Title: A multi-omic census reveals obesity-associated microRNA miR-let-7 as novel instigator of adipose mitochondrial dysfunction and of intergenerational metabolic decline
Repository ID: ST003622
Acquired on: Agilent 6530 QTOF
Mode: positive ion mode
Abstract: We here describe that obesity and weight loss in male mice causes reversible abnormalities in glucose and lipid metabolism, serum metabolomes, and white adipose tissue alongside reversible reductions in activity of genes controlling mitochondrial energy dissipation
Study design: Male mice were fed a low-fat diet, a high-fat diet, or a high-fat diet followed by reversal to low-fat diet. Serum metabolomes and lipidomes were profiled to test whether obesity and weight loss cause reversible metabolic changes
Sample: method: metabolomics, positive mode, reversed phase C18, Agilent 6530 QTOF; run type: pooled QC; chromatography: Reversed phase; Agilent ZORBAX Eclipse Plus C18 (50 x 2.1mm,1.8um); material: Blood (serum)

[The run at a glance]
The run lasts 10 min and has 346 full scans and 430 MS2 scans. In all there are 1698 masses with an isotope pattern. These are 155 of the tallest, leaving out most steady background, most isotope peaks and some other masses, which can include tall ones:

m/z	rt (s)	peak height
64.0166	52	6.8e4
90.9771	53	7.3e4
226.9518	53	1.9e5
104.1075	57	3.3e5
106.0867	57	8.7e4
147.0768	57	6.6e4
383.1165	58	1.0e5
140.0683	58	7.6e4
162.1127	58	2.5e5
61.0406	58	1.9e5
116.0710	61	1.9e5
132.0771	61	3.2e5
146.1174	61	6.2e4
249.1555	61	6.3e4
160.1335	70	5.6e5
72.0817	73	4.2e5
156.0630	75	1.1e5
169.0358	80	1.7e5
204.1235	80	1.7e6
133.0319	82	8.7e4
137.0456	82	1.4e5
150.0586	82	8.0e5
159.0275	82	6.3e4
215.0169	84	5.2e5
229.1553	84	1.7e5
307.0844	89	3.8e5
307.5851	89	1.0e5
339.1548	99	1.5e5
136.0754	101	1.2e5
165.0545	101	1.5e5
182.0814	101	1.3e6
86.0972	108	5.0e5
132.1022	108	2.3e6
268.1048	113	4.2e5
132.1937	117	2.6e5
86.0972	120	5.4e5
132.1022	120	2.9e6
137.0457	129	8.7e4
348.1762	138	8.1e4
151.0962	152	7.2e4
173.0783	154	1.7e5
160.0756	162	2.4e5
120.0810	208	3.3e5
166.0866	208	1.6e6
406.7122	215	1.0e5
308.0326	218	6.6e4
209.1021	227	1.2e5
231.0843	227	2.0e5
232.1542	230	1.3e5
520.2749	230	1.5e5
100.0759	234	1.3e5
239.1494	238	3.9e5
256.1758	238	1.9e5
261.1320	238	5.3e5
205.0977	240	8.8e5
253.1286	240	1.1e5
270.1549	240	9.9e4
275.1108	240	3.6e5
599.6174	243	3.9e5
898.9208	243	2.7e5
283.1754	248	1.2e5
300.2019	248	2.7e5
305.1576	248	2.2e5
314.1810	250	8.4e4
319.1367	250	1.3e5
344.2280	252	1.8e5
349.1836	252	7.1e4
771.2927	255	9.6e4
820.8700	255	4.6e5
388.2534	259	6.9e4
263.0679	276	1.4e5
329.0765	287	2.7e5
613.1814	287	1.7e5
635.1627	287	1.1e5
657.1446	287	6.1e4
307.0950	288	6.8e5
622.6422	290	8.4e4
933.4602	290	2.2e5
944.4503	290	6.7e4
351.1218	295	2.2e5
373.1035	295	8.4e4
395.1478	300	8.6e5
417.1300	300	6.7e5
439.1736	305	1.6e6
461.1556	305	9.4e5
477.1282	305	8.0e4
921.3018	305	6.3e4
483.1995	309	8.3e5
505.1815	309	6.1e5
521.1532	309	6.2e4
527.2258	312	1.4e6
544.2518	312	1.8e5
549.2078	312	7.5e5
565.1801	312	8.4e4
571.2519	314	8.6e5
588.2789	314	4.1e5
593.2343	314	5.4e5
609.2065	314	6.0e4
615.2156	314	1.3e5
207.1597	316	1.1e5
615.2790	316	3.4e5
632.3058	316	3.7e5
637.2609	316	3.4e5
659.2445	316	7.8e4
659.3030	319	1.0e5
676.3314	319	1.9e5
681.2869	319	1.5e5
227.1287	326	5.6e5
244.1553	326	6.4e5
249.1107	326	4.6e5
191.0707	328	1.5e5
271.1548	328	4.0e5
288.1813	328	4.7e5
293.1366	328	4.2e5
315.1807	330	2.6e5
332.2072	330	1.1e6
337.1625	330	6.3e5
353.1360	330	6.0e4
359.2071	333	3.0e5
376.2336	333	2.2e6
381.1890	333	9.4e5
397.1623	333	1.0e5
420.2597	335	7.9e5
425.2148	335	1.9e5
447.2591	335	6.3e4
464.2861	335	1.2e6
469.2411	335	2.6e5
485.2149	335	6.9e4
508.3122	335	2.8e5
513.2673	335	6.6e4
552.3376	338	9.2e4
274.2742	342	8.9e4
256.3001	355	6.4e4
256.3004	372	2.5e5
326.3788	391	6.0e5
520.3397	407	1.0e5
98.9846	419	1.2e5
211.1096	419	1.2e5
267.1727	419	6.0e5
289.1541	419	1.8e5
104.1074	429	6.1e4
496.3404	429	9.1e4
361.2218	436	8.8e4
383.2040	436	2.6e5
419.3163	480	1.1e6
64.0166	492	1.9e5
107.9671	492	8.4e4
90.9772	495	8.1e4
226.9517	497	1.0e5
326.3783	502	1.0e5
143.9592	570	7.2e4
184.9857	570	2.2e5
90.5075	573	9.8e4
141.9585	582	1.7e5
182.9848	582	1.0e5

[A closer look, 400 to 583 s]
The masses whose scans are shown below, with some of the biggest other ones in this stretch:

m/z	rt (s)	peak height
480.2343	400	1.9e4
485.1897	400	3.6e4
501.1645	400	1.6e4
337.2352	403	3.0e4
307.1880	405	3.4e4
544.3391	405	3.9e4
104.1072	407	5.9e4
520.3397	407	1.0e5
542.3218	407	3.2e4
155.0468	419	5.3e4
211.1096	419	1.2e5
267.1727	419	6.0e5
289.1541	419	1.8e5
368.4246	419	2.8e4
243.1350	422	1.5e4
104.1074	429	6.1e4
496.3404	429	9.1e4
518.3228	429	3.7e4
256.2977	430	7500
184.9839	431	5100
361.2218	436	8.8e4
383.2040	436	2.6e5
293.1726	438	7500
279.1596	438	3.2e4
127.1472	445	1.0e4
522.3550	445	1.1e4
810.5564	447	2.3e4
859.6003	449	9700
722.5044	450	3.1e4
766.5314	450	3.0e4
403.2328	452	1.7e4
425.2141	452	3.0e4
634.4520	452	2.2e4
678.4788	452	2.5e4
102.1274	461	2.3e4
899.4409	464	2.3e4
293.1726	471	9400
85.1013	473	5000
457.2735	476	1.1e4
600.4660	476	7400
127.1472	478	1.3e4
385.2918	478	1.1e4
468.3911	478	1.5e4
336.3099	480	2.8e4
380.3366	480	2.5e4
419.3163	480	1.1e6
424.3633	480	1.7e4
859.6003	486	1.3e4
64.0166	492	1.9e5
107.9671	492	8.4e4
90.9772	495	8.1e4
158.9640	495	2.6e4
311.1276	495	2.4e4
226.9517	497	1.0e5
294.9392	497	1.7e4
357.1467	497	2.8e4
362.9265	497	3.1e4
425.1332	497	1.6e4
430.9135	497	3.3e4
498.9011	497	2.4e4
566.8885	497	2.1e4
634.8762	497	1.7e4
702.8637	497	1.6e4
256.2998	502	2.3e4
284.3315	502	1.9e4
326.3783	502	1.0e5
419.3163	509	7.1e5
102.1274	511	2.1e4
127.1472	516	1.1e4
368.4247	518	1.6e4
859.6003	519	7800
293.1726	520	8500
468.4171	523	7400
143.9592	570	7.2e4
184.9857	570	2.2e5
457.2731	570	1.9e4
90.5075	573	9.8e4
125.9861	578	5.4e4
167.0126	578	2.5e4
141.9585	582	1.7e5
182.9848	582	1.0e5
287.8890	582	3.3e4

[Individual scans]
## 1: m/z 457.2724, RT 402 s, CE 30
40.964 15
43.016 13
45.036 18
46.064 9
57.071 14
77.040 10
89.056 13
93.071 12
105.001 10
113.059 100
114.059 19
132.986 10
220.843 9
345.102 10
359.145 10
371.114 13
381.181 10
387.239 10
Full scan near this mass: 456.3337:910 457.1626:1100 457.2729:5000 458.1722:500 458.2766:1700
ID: Small ions: 93.071 C7H9+. No formula scored well. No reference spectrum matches.

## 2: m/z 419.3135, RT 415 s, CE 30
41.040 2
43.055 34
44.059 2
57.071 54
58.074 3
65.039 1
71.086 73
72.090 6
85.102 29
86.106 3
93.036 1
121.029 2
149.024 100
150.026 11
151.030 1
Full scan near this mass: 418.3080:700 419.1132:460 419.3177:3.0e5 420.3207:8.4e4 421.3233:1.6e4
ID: Tentatively Diisononyl phthalate, CC(C)CCCCCCOC(=O)c1ccccc1C(=O)OCCCCCCC(C)C or a related isomer (C26H42O4, [M+H]+). (p = 0.59).
Peak assignments:
- 43.055 = C3H7+
- 57.071 = C4H9+
- 71.086 = C5H11+
- 85.102 = C6H13+
- 149.024 = C8H5O3+

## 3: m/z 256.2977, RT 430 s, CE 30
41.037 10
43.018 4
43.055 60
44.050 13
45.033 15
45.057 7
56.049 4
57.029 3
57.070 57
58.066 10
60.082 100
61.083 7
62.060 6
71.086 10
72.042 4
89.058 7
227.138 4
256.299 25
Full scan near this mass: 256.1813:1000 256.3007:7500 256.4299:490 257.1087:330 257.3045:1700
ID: Tentatively Trimethyltetradecylammonium, CCCCCCCCCCCCCC[N+](C)(C)C or a related isomer (C17H38N, [M]+). (p = 0.52).
Peak assignments:
- 43.055 = C3H7+
- 44.050 = C2H6N+
- 57.070 = C4H9+
- 60.082 = C3H10N+
- 71.086 = C5H11+
- 256.299 = C17H38N+ precursor
Possible structures for C17H38N [M]+ (probability):
- 16% Trimethyltetradecylammonium, CCCCCCCCCCCCCC[N+](C)(C)C
- 84% other

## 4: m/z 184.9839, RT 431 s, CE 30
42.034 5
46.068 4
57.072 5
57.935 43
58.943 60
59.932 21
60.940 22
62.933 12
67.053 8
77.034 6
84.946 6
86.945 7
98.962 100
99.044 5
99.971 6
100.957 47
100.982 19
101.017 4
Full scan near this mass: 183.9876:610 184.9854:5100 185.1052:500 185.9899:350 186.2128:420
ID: Reads as inorganic or metal-containing ion. (p = 0.80)

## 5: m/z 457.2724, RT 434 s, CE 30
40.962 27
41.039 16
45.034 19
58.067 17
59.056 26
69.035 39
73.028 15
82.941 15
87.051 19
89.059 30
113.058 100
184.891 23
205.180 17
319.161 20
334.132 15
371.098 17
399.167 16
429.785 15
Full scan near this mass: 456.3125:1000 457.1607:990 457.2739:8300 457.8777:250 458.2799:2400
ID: This mass peaks at the same time as that of scan 2, and the two masses fit one molecule, C26H42O4, as [M+H]+ there and [M+K]+ here. From this scan alone: Small ions: 89.059 C4H9O2+, 73.028 C3H5O2+, 45.034 C2H5O+, 41.039 C3H5+. Commonly read as 89.059 (polyethylene glycol unit), though other structures fit. No formula scored well. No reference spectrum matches.

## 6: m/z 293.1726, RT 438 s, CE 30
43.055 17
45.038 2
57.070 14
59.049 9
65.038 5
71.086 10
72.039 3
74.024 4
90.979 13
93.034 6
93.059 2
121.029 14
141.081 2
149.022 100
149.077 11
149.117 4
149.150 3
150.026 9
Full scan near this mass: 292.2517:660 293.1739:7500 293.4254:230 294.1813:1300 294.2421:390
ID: Best ion formula, uncertain: C17H25O4+. This ion alone may not settle the call. Much of the strong signal is not assigned to this ion.

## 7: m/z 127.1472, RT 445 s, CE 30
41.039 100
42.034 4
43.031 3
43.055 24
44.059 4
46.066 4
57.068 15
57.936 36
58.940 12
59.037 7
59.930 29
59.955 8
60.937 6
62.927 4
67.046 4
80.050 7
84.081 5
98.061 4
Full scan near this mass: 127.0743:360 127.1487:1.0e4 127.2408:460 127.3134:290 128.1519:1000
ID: Composition C9H19+; not identified further. (p = 0.97).
Peak assignments:
- 41.039 = C3H5+
- 43.055 = C3H7+

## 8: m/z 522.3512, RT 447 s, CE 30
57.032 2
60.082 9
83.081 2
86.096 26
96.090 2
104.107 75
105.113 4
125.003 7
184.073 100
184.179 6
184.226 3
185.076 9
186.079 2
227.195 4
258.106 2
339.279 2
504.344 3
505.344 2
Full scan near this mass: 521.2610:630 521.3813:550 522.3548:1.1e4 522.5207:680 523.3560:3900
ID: Level 3: LPC 18:1 | C26H52NO7P | [M+H]+.
Peak assignments:
- 86.096 = C5H12N+
- 104.107 = C5H14NO+
- 184.073 = C5H15NO4P+

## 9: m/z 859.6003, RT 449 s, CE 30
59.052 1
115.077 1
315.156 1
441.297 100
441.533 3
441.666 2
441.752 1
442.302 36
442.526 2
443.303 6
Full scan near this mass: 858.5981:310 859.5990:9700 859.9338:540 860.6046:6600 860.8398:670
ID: Composition C52H84NaO8+; not identified further. (p = 0.99)

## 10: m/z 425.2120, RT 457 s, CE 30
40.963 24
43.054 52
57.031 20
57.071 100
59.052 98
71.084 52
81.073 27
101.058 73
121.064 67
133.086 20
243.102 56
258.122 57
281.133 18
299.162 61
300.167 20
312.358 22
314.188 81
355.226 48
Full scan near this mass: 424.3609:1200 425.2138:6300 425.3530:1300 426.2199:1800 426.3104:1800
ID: Small ions: 57.071 C4H9+, 43.054 C3H7+. No formula scored well. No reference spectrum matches.

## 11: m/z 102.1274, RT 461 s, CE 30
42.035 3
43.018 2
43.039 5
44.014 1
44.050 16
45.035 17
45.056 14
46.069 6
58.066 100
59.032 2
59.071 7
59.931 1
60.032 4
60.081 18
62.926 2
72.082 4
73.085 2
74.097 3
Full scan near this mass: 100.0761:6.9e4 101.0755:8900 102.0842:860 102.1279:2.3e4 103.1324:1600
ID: Best ion formula, uncertain: C6H16N+. The call may need more than this one scan. (p = 0.84).
Peak assignments:
- 44.050 = C2H6N+
- 58.066 = C3H8N+
- 60.081 = C3H10N+
Possible structures for C6H16N [M]+ (probability):
- 37% trimethyl(propyl)azanium, CCC[N+](C)(C)C
- 4% trimethyl(propan-2-yl)azanium, CC(C)[N+](C)(C)C
- 59% other

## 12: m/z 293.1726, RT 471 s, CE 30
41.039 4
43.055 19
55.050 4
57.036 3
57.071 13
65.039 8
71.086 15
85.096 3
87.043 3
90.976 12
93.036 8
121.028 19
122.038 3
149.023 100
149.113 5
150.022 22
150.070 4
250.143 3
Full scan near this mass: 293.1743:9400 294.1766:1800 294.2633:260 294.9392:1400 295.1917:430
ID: Likely formula C17H24O4 ([M+H]+, ion C17H25O4+). (p = 0.96). Likely class: Benzene and substituted derivatives.
Peak assignments:
- 41.039 = C3H5+
- 43.055 = C3H7+
- 57.071 = C4H9+
- 65.039 = C5H5+
- 71.086 = C5H11+
- 121.028 = C7H5O2+
- 149.023 = C8H5O3+
Possible structures for C17H24O4 [M+H]+ (probability):
- 7% 2-nonoxycarbonylbenzoic acid, CCCCCCCCCOC(=O)c1ccccc1C(=O)O
- 5% monoisononyl phthalate, CC(C)CCCCCCOC(=O)c1ccccc1C(=O)O
- 88% other

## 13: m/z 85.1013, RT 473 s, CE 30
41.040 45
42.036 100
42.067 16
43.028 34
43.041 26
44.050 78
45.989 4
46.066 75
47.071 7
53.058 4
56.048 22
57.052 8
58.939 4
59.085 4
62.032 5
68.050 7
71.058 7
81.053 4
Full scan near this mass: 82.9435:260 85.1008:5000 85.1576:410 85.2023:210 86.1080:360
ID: Best ion formula, uncertain: C6H13+. This ion alone may not settle the call. Much of the strong signal is not assigned to this ion.

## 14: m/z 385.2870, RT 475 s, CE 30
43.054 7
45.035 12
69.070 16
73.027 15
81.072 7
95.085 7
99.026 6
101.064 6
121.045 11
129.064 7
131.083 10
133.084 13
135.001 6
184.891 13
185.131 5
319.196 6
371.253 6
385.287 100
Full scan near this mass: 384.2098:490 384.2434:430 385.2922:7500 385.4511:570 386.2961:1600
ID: Small ions: 69.070 C5H9+, 45.035 C2H5O+, 43.054 C3H7+. No formula scored well. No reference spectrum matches.

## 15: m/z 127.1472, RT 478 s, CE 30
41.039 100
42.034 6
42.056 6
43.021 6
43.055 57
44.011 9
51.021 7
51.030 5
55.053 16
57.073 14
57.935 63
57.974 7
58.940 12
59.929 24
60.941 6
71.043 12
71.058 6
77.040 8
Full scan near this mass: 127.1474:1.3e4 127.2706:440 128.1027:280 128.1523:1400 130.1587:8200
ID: Composition C9H19+; not identified further. (p = 0.97).
Peak assignments:
- 41.039 = C3H5+
- 43.055 = C3H7+
- 55.053 = C4H7+

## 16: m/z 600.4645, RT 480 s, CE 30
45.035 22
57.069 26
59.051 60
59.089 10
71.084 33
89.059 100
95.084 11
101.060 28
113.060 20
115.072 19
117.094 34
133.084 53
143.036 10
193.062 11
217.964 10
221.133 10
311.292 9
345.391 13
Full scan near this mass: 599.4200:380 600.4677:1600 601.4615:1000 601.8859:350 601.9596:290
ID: Tentatively Polidocanol, CCCCCCCCCCCCOCCOCCOCCOCCOCCOCCOCCOCCOCCO or a related isomer (C30H62O10, [M+NH4]+). Much of the strong signal is not assigned to this ion.

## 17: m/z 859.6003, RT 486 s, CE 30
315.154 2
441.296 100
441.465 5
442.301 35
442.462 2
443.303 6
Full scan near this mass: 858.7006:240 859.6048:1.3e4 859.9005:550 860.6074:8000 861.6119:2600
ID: Composition C52H84NaO8+; not identified further. (p = 0.99).
Peak assignments:
- 441.296 = C26H42NaO4+
- 441.465 = C29H61O2+

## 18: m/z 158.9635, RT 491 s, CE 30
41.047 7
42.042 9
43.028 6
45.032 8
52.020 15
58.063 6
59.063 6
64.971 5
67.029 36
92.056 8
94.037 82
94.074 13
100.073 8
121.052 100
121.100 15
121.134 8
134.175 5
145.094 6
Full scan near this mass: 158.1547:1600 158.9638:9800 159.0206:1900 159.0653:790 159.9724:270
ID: No formula scored well. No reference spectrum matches.

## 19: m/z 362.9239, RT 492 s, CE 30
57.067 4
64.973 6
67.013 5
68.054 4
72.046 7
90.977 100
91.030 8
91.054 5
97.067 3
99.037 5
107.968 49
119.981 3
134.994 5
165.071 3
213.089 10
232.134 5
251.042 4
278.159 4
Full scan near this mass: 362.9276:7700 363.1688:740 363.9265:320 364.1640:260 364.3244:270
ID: Reads as salt cluster ion. This scan alone may not settle the call. (p = 0.61)

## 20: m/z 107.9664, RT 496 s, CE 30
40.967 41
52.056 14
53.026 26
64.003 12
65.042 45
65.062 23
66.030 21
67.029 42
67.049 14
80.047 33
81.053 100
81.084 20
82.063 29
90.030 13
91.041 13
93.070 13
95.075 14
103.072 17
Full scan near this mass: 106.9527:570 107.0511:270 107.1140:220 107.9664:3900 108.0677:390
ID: No formula scored well. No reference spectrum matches.

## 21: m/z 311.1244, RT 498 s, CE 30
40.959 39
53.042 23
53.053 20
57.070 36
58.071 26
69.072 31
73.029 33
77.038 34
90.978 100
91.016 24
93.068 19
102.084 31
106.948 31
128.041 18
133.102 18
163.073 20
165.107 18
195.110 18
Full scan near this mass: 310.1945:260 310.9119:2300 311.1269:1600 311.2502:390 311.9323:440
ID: Small ions: 133.102 C10H13+, 77.038 C6H5+, 73.029 C3H5O2+, 57.070 C4H9+. No formula scored well. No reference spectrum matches. The spectrum may be mixed.

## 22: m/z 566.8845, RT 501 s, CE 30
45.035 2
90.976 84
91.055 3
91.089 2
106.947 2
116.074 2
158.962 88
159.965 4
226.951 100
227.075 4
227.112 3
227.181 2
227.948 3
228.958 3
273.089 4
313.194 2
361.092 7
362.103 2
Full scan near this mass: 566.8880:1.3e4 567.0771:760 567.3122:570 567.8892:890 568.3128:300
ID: Reads as salt cluster ion. (p = 0.80)

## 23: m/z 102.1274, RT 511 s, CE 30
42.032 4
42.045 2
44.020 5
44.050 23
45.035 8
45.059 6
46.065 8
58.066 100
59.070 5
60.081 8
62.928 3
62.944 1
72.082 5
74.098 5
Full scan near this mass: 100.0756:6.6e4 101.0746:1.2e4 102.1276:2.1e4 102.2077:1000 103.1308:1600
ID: Likely formula C6H15N ([M+H]+, ion C6H16N+). (p = 0.91).
Peak assignments:
- 44.050 = C2H6N+
- 46.065 = C2H8N+
- 58.066 = C3H8N+
- 60.081 = C3H10N+
- 72.082 = C4H10N+
- 74.098 = C4H12N+
Possible structures for C6H15N [M+H]+ (probability):
- 37% Triethylamine, CCN(CC)CC
- 63% other

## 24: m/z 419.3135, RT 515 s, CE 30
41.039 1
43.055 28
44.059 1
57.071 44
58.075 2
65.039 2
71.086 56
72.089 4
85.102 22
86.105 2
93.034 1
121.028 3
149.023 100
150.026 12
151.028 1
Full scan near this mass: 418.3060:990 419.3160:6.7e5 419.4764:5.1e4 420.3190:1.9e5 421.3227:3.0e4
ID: Putatively Bis(3,5,5-trimethylhexyl) phthalate (C26H42O4, [M+H]+): CC(CCOC(=O)c1ccccc1C(=O)OCCC(C)CC(C)(C)C)CC(C)(C)C No standard was run, so an isomer is possible.
Peak assignments:
- 41.039 = C3H5+
- 43.055 = C3H7+
- 57.071 = C4H9+
- 65.039 = C5H5+
- 71.086 = C5H11+
- 85.102 = C6H13+
- 93.034 = C6H5O+
- 121.028 = C7H5O2+
- 149.023 = C8H5O3+

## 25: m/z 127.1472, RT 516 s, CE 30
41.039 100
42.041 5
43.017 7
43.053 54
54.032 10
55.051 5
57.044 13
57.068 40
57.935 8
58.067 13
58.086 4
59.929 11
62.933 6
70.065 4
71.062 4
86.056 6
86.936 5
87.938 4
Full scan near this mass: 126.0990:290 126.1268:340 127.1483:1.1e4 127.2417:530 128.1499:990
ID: Composition C9H19+; not identified further. (p = 0.97).
Peak assignments:
- 41.039 = C3H5+
- 43.053 = C3H7+

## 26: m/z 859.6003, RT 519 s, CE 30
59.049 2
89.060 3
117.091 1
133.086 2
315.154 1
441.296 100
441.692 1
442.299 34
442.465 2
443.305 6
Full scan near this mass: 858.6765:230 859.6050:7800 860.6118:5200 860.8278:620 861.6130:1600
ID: Composition C52H84NaO8+; not identified further. (p = 0.98)

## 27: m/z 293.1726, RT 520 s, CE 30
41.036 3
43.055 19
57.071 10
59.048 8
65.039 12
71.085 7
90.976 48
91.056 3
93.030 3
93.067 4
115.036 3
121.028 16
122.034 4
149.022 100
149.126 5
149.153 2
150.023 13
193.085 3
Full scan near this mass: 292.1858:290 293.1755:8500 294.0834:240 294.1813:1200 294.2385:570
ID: Likely formula C17H24O4 ([M+H]+, ion C17H25O4+). (p = 0.97).
Peak assignments:
- 43.055 = C3H7+
- 57.071 = C4H9+
- 59.048 = C3H7O+
- 65.039 = C5H5+
- 71.085 = C5H11+
- 121.028 = C7H5O2+
- 149.022 = C8H5O3+
Possible structures for C17H24O4 [M+H]+ (probability):
- 7% 2-nonoxycarbonylbenzoic acid, CCCCCCCCCOC(=O)c1ccccc1C(=O)O
- 5% monoisononyl phthalate, CC(C)CCCCCCOC(=O)c1ccccc1C(=O)O
- 88% other

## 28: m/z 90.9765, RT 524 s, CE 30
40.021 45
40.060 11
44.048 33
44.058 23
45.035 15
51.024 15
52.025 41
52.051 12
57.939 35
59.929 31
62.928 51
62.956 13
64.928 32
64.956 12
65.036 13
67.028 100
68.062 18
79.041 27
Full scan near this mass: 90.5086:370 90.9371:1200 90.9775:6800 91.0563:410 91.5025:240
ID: No formula scored well. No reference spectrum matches.

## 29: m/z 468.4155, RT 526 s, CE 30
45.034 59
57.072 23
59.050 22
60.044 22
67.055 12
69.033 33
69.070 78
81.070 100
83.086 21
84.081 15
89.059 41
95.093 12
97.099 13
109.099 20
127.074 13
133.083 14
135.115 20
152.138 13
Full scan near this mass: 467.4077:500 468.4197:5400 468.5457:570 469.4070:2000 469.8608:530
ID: Small ions: 89.059 C4H9O2+, 84.081 C5H10N+, 83.086 C6H11+, 81.070 C6H9+, 69.070 C5H9+, 67.055 C5H7+, 60.044 C2H6NO+, 59.050 C3H7O+, 45.034 C2H5O+. Commonly read as 89.059 (polyethylene glycol unit), though other structures fit. No formula scored well. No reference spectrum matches.

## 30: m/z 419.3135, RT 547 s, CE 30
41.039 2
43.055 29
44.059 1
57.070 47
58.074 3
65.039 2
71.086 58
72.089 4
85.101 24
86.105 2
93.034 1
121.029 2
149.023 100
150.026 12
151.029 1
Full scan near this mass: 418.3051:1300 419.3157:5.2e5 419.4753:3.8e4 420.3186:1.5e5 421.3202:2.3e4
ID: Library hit: Bis(3,5,5-trimethylhexyl) phthalate; C26H42O4; [M+H]+; CC(CCOC(=O)c1ccccc1C(=O)OCCC(C)CC(C)(C)C)CC(C)(C)C. A positional isomer or stereoisomer could give the same spectrum.
Peak assignments:
- 41.039 = C3H5+
- 43.055 = C3H7+
- 57.070 = C4H9+
- 65.039 = C5H5+
- 71.086 = C5H11+
- 85.101 = C6H13+
- 93.034 = C6H5O+
- 121.029 = C7H5O2+
- 149.023 = C8H5O3+

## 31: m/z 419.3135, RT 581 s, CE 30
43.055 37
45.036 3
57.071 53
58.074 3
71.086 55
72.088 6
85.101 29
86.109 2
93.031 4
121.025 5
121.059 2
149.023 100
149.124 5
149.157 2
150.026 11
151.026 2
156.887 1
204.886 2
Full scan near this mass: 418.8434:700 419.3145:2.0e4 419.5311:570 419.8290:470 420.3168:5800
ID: Likely formula C26H42O4 ([M+H]+, ion C26H43O4+). (p = 0.99). Likely class: Benzene and substituted derivatives.
Peak assignments:
- 43.055 = C3H7+
- 57.071 = C4H9+
- 71.086 = C5H11+
- 85.101 = C6H13+
- 149.023 = C8H5O3+

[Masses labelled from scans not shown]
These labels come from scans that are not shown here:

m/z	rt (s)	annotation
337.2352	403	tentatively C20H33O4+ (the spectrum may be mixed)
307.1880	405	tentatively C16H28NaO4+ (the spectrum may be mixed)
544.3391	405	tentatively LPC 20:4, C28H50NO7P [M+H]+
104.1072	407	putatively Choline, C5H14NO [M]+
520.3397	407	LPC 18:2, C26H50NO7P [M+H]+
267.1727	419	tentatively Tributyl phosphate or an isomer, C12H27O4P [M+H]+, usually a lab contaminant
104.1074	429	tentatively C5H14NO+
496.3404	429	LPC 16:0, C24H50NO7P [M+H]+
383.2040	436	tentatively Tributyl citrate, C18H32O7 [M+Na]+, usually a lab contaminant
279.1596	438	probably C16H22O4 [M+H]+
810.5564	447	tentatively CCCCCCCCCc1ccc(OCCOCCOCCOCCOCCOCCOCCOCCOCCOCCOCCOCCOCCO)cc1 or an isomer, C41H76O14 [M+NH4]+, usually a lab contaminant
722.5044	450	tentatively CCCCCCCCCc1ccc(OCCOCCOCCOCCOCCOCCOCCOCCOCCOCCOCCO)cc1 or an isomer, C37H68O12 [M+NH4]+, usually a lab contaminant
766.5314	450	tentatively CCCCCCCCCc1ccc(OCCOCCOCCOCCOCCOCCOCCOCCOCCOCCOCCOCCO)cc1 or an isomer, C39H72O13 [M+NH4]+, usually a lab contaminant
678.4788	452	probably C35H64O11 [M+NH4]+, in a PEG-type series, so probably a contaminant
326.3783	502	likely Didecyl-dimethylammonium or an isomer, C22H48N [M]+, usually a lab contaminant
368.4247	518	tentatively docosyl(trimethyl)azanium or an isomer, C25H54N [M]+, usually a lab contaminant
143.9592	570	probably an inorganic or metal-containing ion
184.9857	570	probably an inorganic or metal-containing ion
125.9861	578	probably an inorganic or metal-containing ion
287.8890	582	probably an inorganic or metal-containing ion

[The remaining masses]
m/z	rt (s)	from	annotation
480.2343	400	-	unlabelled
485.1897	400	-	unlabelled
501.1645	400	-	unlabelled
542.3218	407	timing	probably [M+Na]+ of the molecule that gives 520.3397 (LPC 18:2)
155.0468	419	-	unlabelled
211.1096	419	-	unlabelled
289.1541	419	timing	probably [M+Na]+ of the molecule that gives 267.1727 (tentatively Tributyl phosphate or an isomer), usually a lab contaminant
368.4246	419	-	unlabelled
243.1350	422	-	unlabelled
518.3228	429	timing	probably [M+Na]+ of the molecule that gives 496.3404 (LPC 16:0)
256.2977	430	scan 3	tentatively Trimethyltetradecylammonium or an isomer, C17H38N [M]+, usually a lab contaminant
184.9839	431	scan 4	probably an inorganic or metal-containing ion
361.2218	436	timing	probably [M+H]+ of the molecule that gives 383.2040 (tentatively Tributyl citrate), usually a lab contaminant
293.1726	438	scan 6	tentatively C17H25O4+ (the spectrum may be mixed)
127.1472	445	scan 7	C9H19+
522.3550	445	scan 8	LPC 18:1, C26H52NO7P [M+H]+
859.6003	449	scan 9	C52H84NaO8+
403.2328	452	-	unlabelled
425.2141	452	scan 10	unlabelled
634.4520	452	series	probably an ethoxylated polymer, one of a series 44.026 Da apart in neutral mass
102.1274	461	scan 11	tentatively C6H16N+
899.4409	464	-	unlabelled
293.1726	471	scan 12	probably C17H24O4 [M+H]+
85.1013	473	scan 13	tentatively C6H13+ (the spectrum may be mixed)
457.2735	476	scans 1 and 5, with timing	probably [M+K]+ of the molecule that gives 419.3163 (tentatively Diisononyl phthalate or an isomer), usually a lab contaminant
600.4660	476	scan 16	tentatively Polidocanol or an isomer, C30H62O10 [M+NH4]+ (the spectrum may be mixed), usually a lab contaminant
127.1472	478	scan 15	C9H19+
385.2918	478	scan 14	unlabelled
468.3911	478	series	probably an ethoxylated polymer, one of a series 44.026 Da apart in neutral mass
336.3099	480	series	probably an ethoxylated polymer, one of a series 44.026 Da apart in neutral mass
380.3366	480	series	probably an ethoxylated polymer, one of a series 44.026 Da apart in neutral mass
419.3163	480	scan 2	tentatively Diisononyl phthalate or an isomer, C26H42O4 [M+H]+, usually a lab contaminant
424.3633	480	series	probably an ethoxylated polymer, one of a series 44.026 Da apart in neutral mass
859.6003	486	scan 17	C52H84NaO8+
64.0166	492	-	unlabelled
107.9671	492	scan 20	unlabelled
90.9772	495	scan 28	unlabelled
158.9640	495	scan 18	unlabelled
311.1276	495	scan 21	unlabelled
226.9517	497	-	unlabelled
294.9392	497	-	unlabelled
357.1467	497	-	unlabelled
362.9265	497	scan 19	probably a salt cluster ion
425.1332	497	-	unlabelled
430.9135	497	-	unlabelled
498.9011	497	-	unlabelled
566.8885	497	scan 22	probably a salt cluster ion
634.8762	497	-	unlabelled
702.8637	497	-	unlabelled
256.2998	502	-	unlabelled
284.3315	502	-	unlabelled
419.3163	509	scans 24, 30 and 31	putatively Bis(3,5,5-trimethylhexyl) phthalate or an isomer, C26H42O4 [M+H]+, usually a lab contaminant
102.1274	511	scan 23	probably C6H15N [M+H]+
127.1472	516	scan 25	C9H19+
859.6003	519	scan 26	C52H84NaO8+
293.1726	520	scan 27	probably C17H24O4 [M+H]+
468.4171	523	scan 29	unlabelled
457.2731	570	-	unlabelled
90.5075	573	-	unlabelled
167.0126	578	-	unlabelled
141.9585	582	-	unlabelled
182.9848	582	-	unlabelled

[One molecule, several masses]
- At 407 s, 2 masses probably come from one molecule, LPC 18:2 (C26H50NO7P): 520.3397 [M+H]+ and 542.3218 [M+Na]+.
- At 419 s, 2 masses probably come from one molecule, tentatively Tributyl phosphate or an isomer (C12H27O4P), usually a lab contaminant: 267.1727 [M+H]+ and 289.1541 [M+Na]+.
- At 429 s, 2 masses probably come from one molecule, LPC 16:0 (C24H50NO7P): 496.3404 [M+H]+ and 518.3228 [M+Na]+.
- At 436 s, 2 masses probably come from one molecule, tentatively Tributyl citrate (C18H32O7), usually a lab contaminant: 383.2040 [M+Na]+ and 361.2218 [M+H]+.
- At 480 s, 2 masses probably come from one molecule, tentatively Diisononyl phthalate or an isomer (C26H42O4), usually a lab contaminant: 419.3163 [M+H]+ and 457.2735 [M+K]+.